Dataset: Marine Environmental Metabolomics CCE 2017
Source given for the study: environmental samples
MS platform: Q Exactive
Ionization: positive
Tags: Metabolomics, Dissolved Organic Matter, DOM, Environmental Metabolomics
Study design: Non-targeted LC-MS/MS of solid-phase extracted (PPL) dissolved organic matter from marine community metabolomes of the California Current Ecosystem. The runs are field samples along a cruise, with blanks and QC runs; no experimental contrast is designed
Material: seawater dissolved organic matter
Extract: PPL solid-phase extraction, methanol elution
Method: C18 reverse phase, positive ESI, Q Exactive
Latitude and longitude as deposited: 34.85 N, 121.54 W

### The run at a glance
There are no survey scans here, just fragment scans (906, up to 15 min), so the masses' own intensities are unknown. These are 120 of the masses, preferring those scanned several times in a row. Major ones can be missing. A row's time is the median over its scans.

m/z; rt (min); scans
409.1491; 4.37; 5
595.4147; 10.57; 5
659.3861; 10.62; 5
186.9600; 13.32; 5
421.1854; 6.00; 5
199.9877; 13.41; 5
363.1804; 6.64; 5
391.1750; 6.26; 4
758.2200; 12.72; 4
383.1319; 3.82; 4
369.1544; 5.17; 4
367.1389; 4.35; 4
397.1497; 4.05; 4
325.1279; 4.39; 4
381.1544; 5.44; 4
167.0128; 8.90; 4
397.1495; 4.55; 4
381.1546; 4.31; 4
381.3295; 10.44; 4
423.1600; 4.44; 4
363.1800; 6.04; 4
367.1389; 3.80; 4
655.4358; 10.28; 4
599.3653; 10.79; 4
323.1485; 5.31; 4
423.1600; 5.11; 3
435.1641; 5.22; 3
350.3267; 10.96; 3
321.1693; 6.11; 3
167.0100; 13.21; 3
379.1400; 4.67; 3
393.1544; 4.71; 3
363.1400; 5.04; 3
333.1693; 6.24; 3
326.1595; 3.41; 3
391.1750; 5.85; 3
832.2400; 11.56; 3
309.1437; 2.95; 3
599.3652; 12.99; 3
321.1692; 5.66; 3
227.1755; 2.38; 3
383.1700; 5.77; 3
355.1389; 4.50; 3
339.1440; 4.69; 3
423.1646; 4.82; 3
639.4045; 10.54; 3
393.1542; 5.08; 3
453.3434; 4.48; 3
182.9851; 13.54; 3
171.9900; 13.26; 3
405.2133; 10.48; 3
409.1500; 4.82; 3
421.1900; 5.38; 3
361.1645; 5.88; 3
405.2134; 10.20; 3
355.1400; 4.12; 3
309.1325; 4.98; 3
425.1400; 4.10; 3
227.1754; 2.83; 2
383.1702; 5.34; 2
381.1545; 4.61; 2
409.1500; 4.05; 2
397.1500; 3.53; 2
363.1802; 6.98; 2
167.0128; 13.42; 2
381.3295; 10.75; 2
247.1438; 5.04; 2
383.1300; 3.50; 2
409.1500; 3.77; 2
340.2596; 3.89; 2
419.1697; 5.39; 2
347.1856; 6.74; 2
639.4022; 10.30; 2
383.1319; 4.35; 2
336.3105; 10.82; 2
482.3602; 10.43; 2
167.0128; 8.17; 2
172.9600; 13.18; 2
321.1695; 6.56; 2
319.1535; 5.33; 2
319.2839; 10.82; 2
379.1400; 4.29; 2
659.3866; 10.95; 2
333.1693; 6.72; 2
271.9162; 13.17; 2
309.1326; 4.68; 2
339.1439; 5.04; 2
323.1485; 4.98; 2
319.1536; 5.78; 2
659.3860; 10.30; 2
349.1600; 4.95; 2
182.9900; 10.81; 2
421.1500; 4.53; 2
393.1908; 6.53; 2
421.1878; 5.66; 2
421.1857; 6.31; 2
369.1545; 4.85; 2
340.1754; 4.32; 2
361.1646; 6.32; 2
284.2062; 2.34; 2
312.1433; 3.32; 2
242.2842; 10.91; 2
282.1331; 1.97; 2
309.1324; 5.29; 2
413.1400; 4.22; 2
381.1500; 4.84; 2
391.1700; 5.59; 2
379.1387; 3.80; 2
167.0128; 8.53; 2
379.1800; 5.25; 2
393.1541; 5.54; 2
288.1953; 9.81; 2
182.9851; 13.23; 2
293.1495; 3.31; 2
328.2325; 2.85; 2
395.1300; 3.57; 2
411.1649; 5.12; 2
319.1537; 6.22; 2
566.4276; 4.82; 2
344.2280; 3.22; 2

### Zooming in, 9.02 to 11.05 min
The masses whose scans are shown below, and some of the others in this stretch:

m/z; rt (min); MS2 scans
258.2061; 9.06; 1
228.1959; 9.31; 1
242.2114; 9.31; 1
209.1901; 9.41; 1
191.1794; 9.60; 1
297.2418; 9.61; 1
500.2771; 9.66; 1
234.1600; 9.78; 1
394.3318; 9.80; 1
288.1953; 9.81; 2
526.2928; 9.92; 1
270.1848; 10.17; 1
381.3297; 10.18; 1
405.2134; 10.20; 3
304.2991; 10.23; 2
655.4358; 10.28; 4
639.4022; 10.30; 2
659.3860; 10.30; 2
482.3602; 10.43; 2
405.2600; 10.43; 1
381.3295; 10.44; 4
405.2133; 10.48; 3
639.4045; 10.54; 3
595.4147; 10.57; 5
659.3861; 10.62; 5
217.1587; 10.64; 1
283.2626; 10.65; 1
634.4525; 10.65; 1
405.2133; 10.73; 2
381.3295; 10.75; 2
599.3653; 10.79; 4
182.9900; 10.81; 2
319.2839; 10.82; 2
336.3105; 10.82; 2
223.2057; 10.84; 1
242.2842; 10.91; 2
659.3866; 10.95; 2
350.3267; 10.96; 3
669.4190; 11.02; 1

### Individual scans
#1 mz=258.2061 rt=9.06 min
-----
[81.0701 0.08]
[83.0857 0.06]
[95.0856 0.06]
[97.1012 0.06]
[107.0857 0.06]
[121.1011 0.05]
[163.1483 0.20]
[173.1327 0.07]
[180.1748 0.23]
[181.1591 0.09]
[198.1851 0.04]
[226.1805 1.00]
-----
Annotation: The ion is C14H28NO3+.

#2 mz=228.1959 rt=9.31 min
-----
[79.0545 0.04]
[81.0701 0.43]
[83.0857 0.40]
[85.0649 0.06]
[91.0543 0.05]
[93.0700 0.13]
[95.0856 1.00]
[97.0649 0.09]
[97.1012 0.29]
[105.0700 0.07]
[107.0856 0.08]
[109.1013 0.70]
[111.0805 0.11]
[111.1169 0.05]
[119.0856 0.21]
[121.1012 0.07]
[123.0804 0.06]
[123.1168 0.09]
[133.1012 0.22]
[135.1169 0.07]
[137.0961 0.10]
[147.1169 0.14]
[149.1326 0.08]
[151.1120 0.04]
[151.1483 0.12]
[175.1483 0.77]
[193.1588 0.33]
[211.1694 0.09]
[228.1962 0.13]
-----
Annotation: The ion is C13H26NO2+. Class: Fatty Acyls.

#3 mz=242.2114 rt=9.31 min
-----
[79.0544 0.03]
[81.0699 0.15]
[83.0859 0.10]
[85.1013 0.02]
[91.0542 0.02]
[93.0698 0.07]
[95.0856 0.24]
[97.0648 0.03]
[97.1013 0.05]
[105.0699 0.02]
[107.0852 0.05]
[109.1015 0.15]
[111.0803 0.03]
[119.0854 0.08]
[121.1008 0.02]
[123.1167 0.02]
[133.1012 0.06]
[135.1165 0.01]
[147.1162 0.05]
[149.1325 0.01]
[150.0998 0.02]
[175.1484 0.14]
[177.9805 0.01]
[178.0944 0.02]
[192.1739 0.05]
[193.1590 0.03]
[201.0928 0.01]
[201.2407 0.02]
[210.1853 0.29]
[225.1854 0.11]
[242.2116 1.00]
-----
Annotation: Peaks explained: 210.1853 C13H24NO+, 95.0856 C7H11+. The ion is C14H28NO2+.

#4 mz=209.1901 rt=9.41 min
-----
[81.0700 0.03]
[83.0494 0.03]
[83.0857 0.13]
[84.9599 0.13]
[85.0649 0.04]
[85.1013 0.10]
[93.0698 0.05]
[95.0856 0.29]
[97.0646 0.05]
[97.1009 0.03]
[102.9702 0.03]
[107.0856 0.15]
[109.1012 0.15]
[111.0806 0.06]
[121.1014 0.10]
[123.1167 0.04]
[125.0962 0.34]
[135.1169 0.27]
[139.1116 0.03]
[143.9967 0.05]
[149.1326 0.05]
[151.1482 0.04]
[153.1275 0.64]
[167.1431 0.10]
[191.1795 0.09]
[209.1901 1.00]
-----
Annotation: The ion is C14H25O+.

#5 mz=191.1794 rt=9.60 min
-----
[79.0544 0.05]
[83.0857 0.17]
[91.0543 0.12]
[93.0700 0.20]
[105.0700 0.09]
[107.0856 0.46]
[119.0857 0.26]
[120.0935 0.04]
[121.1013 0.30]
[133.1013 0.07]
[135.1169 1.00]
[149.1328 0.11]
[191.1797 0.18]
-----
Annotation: Fragments: 135.1169 C10H15+, 121.1013 C9H13+, 107.0856 C8H11+. The ion is C14H23+. May be an in-source fragment.

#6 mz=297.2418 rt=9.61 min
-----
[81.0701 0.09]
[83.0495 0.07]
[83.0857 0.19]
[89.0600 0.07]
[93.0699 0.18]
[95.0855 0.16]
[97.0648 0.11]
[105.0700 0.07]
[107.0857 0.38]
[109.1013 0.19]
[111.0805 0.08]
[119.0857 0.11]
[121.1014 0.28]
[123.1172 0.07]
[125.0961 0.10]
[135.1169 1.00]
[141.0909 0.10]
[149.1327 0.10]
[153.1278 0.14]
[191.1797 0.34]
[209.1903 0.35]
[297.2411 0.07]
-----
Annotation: The ion is C18H33O3+.

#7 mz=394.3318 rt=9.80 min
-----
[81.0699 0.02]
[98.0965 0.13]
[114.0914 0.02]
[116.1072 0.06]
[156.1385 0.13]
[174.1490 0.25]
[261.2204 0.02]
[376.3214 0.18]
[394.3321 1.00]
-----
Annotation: Assigned ions: 376.3214 C24H42NO2+, 174.1490 C9H20NO2+, 156.1385 C9H18NO+, 98.0965 C6H12N+. C24H44NO3+; most likely C24H43NO3 as [M+H]+. No structure assigned.

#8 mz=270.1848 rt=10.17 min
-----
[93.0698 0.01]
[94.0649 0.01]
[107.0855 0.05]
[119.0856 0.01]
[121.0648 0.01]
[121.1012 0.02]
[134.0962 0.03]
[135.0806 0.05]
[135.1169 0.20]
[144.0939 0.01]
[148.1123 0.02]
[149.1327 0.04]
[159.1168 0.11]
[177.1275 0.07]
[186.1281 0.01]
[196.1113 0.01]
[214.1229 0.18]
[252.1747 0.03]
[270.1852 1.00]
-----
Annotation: The ion is C18H24NO+.

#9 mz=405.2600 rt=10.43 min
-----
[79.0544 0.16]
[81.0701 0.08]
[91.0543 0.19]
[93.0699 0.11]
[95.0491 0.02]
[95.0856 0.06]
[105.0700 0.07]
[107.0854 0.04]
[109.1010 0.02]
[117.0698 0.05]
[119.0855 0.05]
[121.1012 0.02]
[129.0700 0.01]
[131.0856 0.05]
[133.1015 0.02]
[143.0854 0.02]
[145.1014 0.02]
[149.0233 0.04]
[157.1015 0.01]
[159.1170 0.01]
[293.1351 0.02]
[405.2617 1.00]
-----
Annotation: C22H38NaO5+; most likely C22H38O5 as [M+Na]+. No structure assigned.

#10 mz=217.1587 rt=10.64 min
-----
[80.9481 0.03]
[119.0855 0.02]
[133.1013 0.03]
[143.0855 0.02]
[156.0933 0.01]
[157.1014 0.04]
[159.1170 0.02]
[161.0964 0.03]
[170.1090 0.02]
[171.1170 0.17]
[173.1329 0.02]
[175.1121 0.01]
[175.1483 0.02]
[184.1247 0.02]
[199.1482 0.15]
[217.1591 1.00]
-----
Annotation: The ion is C15H21O+.

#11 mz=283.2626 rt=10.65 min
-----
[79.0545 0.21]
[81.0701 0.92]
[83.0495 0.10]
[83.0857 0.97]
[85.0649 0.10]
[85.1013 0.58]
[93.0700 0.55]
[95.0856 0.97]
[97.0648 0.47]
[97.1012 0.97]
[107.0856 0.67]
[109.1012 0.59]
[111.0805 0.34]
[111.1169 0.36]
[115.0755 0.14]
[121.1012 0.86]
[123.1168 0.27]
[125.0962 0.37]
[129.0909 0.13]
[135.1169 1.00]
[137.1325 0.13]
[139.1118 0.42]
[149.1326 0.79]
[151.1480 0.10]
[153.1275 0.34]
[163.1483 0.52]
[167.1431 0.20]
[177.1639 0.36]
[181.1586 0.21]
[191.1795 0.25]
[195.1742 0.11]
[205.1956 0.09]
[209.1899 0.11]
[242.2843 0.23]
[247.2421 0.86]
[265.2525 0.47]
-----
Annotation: Assigned ions: 135.1169 C10H15+, 97.1012 C7H13+, 95.0856 C7H11+, 83.0857 C6H11+. The ion is C18H35O2+.

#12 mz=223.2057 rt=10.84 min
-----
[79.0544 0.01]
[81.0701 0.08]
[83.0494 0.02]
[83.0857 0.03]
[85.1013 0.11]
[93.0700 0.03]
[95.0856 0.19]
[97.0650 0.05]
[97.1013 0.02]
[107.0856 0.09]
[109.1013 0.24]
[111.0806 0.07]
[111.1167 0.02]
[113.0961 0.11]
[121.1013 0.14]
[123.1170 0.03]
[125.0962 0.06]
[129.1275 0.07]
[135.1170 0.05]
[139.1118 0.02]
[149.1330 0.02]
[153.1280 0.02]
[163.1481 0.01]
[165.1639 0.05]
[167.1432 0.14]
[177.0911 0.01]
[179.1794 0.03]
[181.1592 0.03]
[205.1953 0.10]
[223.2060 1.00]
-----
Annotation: Peaks explained: 109.1013 C8H13+, 95.0856 C7H11+. C15H27O+; most likely C15H26O as [M+H]+. No structure assigned.

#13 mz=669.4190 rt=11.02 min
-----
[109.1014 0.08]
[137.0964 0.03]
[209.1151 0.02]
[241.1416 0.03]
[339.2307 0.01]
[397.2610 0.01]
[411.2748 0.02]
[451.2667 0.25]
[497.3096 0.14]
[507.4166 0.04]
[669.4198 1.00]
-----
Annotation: Assigned product ions: 451.2667 C23H40NaO7+, 109.1014 C8H13+. C34H62NaO11+; most likely C34H62O11 as [M+Na]+. No structure assigned.

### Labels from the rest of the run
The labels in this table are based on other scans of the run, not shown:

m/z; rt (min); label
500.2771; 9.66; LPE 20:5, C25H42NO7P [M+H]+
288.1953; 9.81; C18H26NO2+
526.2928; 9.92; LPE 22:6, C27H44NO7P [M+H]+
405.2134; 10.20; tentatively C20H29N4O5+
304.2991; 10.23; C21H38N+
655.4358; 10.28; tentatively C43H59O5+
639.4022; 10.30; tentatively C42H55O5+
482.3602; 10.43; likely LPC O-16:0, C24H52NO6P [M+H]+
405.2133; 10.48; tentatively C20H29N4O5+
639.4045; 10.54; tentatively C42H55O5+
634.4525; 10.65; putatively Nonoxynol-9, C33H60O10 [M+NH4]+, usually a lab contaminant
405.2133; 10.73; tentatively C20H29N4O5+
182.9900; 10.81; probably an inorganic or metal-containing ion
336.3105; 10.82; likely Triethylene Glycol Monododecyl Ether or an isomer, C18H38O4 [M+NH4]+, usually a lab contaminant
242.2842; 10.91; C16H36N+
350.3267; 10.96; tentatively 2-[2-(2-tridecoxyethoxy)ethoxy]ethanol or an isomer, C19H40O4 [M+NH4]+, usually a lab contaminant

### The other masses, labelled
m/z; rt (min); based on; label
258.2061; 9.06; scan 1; C14H28NO3+
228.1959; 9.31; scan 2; C13H26NO2+
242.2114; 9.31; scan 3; C14H28NO2+
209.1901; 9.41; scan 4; C14H25O+
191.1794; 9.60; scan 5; C14H23+
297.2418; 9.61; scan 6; C18H33O3+
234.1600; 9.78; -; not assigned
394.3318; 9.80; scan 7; probably C24H43NO3 [M+H]+
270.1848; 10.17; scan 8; C18H24NO+
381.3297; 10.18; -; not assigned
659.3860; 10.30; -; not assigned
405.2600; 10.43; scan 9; probably C22H38O5 [M+Na]+
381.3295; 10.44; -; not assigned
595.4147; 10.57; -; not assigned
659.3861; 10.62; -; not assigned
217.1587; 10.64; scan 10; C15H21O+
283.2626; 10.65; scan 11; C18H35O2+
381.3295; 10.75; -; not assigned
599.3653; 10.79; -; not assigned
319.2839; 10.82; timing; probably [M+H]+ of the molecule that gives 336.3105 (likely Triethylene Glycol Monododecyl Ether or an isomer), usually a lab contaminant
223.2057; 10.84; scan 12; probably C15H26O [M+H]+
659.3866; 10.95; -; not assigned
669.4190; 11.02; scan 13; probably C34H62O11 [M+Na]+

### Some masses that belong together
- At 10.82 min, 2 masses probably come from one molecule, likely Triethylene Glycol Monododecyl Ether or an isomer (C18H38O4), usually a lab contaminant: 336.3105 [M+NH4]+ and 319.2839 [M+H]+.